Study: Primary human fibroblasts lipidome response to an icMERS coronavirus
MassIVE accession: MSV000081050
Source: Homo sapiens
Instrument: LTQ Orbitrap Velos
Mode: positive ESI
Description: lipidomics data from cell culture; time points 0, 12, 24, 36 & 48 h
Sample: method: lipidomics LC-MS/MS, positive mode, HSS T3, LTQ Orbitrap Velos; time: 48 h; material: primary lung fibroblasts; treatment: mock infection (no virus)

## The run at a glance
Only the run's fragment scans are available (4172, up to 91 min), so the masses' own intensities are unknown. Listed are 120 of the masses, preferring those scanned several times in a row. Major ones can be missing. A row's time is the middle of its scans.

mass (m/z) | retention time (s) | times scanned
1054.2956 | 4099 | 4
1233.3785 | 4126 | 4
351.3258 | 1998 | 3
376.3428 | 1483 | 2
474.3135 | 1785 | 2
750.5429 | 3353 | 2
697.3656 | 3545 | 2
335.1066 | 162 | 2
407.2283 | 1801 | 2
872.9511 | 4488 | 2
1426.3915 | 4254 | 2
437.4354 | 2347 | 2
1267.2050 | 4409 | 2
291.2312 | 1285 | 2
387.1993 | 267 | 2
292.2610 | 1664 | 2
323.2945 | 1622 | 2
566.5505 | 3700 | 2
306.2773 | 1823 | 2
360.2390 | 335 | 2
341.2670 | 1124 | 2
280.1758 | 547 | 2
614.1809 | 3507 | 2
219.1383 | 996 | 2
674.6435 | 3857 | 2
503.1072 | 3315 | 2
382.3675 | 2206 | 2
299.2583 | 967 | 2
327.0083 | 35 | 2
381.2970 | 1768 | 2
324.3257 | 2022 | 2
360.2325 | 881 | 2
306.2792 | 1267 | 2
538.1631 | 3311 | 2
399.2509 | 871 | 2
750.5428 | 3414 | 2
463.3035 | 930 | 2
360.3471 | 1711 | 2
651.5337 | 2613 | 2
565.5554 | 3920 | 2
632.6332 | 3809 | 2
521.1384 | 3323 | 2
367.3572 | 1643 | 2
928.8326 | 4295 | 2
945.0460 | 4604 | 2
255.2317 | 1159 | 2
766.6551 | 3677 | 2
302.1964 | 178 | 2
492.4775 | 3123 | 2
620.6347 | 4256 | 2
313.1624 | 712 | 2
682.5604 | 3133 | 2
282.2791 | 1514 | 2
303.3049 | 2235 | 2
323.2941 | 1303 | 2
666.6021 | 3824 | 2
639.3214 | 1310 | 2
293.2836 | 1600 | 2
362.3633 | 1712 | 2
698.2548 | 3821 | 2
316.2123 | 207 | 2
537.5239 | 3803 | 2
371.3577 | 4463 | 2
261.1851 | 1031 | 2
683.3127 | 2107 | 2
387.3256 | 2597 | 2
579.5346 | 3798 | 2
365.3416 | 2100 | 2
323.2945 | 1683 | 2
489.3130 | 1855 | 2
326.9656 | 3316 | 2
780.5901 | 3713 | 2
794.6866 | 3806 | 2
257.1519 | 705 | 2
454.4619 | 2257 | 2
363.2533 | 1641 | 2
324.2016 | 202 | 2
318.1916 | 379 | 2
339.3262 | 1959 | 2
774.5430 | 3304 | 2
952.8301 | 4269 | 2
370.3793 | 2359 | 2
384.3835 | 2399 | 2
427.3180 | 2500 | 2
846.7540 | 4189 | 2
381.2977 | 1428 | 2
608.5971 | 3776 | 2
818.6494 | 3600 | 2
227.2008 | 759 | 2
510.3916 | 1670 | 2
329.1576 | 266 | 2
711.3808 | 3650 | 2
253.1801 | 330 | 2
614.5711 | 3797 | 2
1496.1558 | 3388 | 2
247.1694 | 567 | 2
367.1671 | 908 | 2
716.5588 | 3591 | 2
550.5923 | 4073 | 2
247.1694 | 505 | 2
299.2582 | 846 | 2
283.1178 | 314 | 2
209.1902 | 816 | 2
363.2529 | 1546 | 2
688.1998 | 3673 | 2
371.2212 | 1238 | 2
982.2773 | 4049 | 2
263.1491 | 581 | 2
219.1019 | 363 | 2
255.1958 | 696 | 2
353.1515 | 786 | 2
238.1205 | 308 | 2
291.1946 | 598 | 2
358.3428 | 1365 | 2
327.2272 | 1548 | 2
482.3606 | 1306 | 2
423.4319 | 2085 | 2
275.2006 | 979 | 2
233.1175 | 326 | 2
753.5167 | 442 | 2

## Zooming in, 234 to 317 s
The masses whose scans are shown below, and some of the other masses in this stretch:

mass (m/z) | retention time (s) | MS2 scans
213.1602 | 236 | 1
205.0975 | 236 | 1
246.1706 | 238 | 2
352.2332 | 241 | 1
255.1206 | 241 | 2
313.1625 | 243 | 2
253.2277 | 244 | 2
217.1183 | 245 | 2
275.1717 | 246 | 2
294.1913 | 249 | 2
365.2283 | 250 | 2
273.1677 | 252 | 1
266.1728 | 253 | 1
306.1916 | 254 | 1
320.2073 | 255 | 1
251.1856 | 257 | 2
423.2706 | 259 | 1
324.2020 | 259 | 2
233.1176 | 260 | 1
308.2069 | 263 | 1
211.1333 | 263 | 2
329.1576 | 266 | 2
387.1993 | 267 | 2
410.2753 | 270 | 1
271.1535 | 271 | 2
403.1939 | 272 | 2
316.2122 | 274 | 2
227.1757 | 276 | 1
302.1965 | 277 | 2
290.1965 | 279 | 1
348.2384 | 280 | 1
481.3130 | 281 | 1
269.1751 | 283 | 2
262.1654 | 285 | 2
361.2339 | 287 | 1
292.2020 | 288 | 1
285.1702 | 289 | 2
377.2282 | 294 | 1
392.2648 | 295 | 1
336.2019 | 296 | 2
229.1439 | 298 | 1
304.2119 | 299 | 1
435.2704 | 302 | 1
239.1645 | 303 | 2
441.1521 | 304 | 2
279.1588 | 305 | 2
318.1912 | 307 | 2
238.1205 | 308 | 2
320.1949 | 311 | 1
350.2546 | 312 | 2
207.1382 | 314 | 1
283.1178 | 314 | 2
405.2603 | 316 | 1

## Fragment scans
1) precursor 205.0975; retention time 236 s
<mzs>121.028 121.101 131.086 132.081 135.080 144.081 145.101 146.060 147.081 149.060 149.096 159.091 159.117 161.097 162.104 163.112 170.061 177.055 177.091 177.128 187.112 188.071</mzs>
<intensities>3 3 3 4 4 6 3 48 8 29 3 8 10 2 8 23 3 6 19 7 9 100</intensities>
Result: Tentative: Tryptophan (C11H12N2O2, [M+H]+), NC(Cc1c[nH]c2ccccc12)C(=O)O, or a close isomer. Could also be O=C(O)CNCc1c[nH]c2ccccc12.
Fragment ions: 132.081 C9H10N+ loss of C2H3NO2; 144.081 C10H10N+ loss of CH3NO2; 146.060 C9H8NO+ loss of C2H5NO; 159.091 C10H11N2+ loss of CH2O2; 170.061 C11H8NO+ loss of H2O + NH3; 188.071 C11H10NO2+ loss of NH3

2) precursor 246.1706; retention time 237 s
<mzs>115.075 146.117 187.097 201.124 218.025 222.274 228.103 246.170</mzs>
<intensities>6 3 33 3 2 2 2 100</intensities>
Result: Tentative composition C12H24NO4+.
Fragment ions: 115.075 C6H11O2+ loss of C6H13NO2; 146.117 C7H16NO2+ loss of C5H8O2; 187.097 C9H15O4+ loss of C3H9N; 246.170 C12H24NO4+ precursor

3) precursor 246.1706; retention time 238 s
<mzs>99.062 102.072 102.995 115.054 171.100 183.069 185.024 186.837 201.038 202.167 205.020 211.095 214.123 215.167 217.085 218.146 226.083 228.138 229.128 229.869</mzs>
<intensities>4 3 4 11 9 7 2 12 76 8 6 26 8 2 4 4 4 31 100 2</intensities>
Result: Tentative composition C12H24NO4+. A better scan would help confirm this. Much of the strong signal is not assigned to this ion.

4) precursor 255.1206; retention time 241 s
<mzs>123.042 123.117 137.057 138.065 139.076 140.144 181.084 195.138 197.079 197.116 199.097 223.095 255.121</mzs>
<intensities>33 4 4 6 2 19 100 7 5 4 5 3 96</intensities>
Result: Tentative composition C11H20NaO5+.
Fragment ions: 123.042 C5H8NaO2+ loss of C6H12O3; 137.057 C6H10NaO2+ loss of C5H10O3; 181.084 C8H14NaO3+ loss of C3H6O2; 197.079 C8H14NaO4+ loss of C3H6O; 199.097 C10H15O4+; 255.121 C11H20NaO5+ precursor

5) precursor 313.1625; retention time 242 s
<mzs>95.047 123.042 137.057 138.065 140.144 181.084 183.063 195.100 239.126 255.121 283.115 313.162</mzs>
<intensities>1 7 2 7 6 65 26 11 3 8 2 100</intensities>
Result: C14H26NaO6+; most likely C14H26O6 as [M+Na]+. No structure assigned.
Fragment ions: 123.042 C5H8NaO2+ loss of C9H18O4; 181.084 C8H14NaO3+ loss of C6H12O3; 183.063 C7H12NaO4+ loss of C7H14O2; 195.100 C9H16NaO3+ loss of C5H10O3; 239.126 C11H20NaO4+ loss of C3H6O2; 255.121 C11H20NaO5+ loss of C3H6O; 313.162 C14H26NaO6+ precursor

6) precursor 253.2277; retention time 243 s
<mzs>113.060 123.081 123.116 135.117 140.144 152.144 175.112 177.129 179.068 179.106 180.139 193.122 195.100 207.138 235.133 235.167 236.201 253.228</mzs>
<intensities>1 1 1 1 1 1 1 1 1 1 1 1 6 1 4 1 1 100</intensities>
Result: Small ions: 152.144 C10H18N+, 140.144 C9H18N+, 135.117 C10H15+, 123.116 C9H15+, 123.081 C8H11O+.

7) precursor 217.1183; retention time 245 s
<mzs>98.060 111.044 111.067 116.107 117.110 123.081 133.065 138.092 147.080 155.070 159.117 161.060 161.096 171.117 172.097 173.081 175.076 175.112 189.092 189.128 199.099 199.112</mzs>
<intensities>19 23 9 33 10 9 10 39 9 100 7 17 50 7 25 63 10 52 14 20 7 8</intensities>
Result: Losses from the precursor: CH3NO to 172.097. Small ions: 172.097 C8H14NO3+, 155.070 C8H11O3+, 138.092 C8H12NO+, 123.081 C8H11O+, 111.044 C6H7O2+.

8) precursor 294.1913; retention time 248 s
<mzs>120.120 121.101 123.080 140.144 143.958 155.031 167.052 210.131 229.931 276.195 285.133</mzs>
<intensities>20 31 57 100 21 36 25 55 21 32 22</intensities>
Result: Small ions: 140.144 C9H18N+.

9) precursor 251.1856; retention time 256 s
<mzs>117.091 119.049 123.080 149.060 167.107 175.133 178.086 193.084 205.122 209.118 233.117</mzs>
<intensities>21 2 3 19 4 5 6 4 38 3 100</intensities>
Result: Tentative composition C12H27O5+. Much of the strong signal is not assigned to this ion.

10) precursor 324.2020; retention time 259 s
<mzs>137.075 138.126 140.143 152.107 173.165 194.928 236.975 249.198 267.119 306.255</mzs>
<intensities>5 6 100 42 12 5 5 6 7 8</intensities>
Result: Small ions: 173.165 C9H21N2O+, 140.143 C9H18N+. Formula candidates: C14H30NO7+, score 0.18.

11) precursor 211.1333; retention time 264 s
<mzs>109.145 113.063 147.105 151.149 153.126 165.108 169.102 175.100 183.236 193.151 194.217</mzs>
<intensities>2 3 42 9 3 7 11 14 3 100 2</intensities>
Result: Composition C12H19O3+; not identified further. A better scan would help confirm this. Much of the strong signal is not assigned to this ion.

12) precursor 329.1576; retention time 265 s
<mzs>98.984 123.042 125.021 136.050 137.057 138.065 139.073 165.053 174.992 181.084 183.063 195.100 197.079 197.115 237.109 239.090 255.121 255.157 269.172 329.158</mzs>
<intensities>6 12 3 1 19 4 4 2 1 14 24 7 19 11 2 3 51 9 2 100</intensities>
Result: Losses from the precursor: C2H2O3 to 255.157, C5H8O4 to 197.115.

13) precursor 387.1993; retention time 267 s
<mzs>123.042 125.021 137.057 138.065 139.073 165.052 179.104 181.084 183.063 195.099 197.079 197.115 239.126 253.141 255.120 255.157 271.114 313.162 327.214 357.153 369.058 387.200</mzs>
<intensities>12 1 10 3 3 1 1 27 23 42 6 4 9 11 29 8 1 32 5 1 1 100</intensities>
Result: C17H32NaO8+; most likely C17H32O8 as [M+Na]+. No structure assigned.
Fragment ions: 123.042 C5H8NaO2+; 137.057 C6H10NaO2+; 139.073 C6H12NaO2+; 181.084 C8H14NaO3+; 183.063 C7H12NaO4+; 195.099 C9H16NaO3+ loss of C8H16O5; 197.079 C8H14NaO4+ loss of C9H18O4; 197.115 C9H18NaO3+ loss of C8H14O5; 239.126 C11H20NaO4+ loss of C6H12O4; 253.141 C12H22NaO4+ loss of C5H10O4; 255.120 C11H20NaO5+ loss of C6H12O3; 255.157 C12H24NaO4+ loss of C5H8O4; 313.162 C14H26NaO6+ loss of C3H6O2; 387.200 C17H32NaO8+ precursor

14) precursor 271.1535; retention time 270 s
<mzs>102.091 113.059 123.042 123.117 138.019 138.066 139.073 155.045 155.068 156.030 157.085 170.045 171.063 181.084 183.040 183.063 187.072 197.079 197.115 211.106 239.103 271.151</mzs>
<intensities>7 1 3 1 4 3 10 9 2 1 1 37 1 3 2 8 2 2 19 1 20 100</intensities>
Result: Small ions: 138.066 C6H8N3O+.

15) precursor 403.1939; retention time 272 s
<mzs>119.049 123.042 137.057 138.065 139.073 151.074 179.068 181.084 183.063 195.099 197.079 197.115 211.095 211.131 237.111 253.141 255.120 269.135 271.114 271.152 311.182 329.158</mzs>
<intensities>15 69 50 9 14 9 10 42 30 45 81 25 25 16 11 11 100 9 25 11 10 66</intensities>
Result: Losses from the precursor: C5H8O4 to 271.152. Formula candidates: C17H32NaO9+, score 0.10.

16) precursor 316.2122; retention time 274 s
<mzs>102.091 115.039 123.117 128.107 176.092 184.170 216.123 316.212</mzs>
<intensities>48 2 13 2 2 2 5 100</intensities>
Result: C16H30NO5+; most likely C16H29NO5 as [M+H]+. No structure assigned.
Fragment ions: 102.091 C5H12NO+; 123.117 C9H15+ loss of C7H15NO5; 128.107 C7H14NO+ loss of C9H16O4; 184.170 C11H22NO+ loss of C5H8O4; 216.123 C10H18NO4+ loss of C6H12O; 316.212 C16H30NO5+ precursor
Candidates for C16H29NO5 [M+H]+, with the chance of each: COC(=O)CCC(=O)OCCN1C(C)(C)CC(O)CC1(C)C 0.11; CC1(C)CC(OC(=O)CCCC(=O)O)CC(C)(C)N1CCO (in silico) 0.03; COC(=O)CCC(=O)OC1CC(C)(C)N(CCO)C(C)(C)C1 (in silico) 0.03; something else 0.83

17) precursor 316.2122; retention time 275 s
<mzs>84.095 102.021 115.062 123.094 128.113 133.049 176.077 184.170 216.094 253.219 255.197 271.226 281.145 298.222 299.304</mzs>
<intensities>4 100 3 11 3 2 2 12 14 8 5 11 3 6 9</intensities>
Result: Composition C16H30NO5+; not identified further. A better scan would help confirm this. Much of the strong signal is not assigned to this ion.

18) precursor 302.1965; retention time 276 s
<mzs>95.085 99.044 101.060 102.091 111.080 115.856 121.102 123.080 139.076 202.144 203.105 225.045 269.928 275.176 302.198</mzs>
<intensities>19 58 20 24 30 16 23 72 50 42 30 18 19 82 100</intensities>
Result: Tentative composition C15H28NO5+. A better scan would help confirm this.
Fragment ions: 95.085 C7H11+; 99.044 C5H7O2+; 101.060 C5H9O2+; 102.091 C5H12NO+; 111.080 C7H11O+ loss of C8H17NO4; 121.102 C9H13+ loss of C6H15NO5; 123.080 C8H11O+ loss of C7H17NO4; 139.076 C8H11O2+ loss of C7H17NO3; 202.144 C10H20NO3+ loss of C5H8O2; 302.198 C15H28NO5+ precursor

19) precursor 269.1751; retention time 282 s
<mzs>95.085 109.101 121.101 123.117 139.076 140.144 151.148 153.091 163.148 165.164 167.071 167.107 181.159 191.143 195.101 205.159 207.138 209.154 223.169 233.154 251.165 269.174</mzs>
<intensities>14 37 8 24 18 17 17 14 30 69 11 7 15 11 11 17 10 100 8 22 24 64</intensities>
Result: Composition C15H25O4+; not identified further.
Fragment ions: 95.085 C7H11+ loss of C8H14O4; 109.101 C8H13+ loss of C7H12O4; 121.101 C9H13+ loss of C6H12O4; 123.117 C9H15+ loss of C6H10O4; 139.076 C8H11O2+ loss of C7H14O2; 151.148 C11H19+ loss of C4H6O4; 153.091 C9H13O2+ loss of C6H12O2; 163.148 C12H19+ loss of C3H6O4; 165.164 C12H21+ loss of C3H4O4; 167.071 C9H11O3+ loss of C6H14O; 167.107 C10H15O2+ loss of C5H10O2; 181.159 C12H21O+ loss of C3H4O3; 191.143 C13H19O+ loss of C2H6O3; 195.101 C11H15O3+ loss of C4H10O; 205.159 C14H21O+ loss of CH2O2 + H2O; 207.138 C13H19O2+ loss of C2H6O2; 209.154 C13H21O2+ loss of C2H4O2; 223.169 C14H23O2+ loss of CH2O2; 233.154 C15H21O2+ loss of 2 H2O; 251.165 C15H23O3+ loss of H2O; 269.174 C15H25O4+ precursor

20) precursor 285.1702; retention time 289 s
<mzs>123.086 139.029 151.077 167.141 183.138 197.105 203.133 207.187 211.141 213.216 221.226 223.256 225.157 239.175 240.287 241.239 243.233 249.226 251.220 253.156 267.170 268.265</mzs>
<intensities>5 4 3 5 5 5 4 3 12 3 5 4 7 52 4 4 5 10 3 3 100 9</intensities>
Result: Tentative composition C15H25O5+. A better scan would help confirm this. Much of the strong signal is not assigned to this ion.

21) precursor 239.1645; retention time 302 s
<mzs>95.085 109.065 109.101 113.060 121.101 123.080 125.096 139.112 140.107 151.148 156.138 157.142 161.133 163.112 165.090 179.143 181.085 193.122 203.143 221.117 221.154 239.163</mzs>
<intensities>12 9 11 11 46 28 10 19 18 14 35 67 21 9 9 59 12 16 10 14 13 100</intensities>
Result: Losses from the precursor: H2O to 221.154, 2 H2O to 203.143, C2H6O to 193.122, C2H4O2 to 179.143. Small ions: 163.112 C11H15O+, 161.133 C12H17+, 151.148 C11H19+, 139.112 C9H15O+, 125.096 C8H13O+, 123.080 C8H11O+, 121.101 C9H13+, 113.060 C6H9O2+, 109.101 C8H13+, 109.065 C7H9O+, 95.085 C7H11+.

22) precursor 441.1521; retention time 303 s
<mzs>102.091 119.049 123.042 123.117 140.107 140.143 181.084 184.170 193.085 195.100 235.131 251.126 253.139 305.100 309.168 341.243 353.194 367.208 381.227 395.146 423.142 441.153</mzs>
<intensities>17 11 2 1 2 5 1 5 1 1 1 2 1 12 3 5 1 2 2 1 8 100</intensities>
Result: Tentative composition C22H26NaO8+.

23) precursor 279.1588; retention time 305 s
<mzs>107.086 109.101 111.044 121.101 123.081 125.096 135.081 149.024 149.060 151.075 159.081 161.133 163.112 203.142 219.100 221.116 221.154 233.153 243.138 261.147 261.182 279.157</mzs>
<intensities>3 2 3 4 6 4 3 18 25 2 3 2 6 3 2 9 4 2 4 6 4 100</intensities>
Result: Losses from the precursor: 2 H2O to 243.138. Small ions: 163.112 C11H15O+, 161.133 C12H17+, 135.081 C9H11O+, 125.096 C8H13O+, 123.081 C8H11O+, 121.101 C9H13+, 109.101 C8H13+, 107.086 C8H11+.

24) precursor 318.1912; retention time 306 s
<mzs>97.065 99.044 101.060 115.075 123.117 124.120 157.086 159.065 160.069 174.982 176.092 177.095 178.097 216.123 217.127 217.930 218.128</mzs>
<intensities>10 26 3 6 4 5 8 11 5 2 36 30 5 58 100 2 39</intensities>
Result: Composition C15H28NO6+; not identified further. A better scan would help confirm this.

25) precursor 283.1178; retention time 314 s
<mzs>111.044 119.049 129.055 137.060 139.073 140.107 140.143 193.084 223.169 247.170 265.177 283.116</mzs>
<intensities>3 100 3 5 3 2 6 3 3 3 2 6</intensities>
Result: C14H19O6+; most likely C14H18O6 as [M+H]+. No structure assigned. Class: Benzene and substituted derivatives.
Fragment ions: 119.049 C8H7O+ loss of C6H12O5; 137.060 C8H9O2+ loss of C6H10O4; 283.116 C14H19O6+ precursor

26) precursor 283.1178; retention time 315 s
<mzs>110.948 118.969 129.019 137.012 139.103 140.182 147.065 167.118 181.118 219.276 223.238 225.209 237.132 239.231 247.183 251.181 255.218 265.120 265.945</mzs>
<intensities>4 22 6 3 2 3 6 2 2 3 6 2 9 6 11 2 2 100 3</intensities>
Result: Composition C14H19O6+; not identified further. A better scan would help confirm this. Much of the strong signal is not assigned to this ion.

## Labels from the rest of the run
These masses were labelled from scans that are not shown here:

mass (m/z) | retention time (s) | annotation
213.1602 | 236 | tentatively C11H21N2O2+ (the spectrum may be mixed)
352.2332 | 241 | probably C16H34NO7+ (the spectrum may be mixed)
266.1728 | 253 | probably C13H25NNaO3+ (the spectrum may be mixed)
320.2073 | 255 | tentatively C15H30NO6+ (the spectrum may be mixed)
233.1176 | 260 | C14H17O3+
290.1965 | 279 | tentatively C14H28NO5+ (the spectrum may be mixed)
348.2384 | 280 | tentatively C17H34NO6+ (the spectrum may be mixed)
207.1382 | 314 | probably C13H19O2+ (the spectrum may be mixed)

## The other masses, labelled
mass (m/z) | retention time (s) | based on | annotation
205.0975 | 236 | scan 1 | tentatively Tryptophan or an isomer, C11H12N2O2 [M+H]+
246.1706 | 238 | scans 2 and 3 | tentatively C12H24NO4+
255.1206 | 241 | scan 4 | tentatively C11H20NaO5+
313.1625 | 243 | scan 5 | probably C14H26O6 [M+Na]+
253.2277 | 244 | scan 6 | unassigned
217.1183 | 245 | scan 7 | unassigned
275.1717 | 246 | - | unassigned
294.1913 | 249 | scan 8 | unassigned
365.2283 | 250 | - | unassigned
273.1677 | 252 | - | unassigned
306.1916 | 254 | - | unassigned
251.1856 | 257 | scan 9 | tentatively C12H27O5+ (the spectrum may be mixed)
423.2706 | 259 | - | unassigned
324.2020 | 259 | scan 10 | unassigned
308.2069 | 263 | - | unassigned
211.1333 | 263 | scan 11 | probably C12H19O3+ (the spectrum may be mixed)
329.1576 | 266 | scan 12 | unassigned
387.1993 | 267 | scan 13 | probably C17H32O8 [M+Na]+
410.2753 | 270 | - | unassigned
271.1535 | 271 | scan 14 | unassigned
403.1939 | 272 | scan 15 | unassigned
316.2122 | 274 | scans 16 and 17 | probably C16H29NO5 [M+H]+
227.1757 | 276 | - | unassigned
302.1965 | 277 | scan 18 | tentatively C15H28NO5+
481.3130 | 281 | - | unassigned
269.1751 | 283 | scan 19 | C15H25O4+
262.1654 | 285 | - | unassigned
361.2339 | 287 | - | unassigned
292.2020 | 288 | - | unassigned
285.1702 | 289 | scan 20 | tentatively C15H25O5+ (the spectrum may be mixed)
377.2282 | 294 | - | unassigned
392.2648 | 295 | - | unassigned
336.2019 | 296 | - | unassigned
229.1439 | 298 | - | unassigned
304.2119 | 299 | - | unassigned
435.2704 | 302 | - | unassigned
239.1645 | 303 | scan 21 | unassigned
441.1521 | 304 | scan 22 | tentatively C22H26NaO8+
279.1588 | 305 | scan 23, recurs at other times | unassigned (perhaps background, or a peak's tail)
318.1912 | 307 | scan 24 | probably C15H28NO6+
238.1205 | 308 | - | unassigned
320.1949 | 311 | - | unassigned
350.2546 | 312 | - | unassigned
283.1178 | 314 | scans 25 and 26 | probably C14H18O6 [M+H]+
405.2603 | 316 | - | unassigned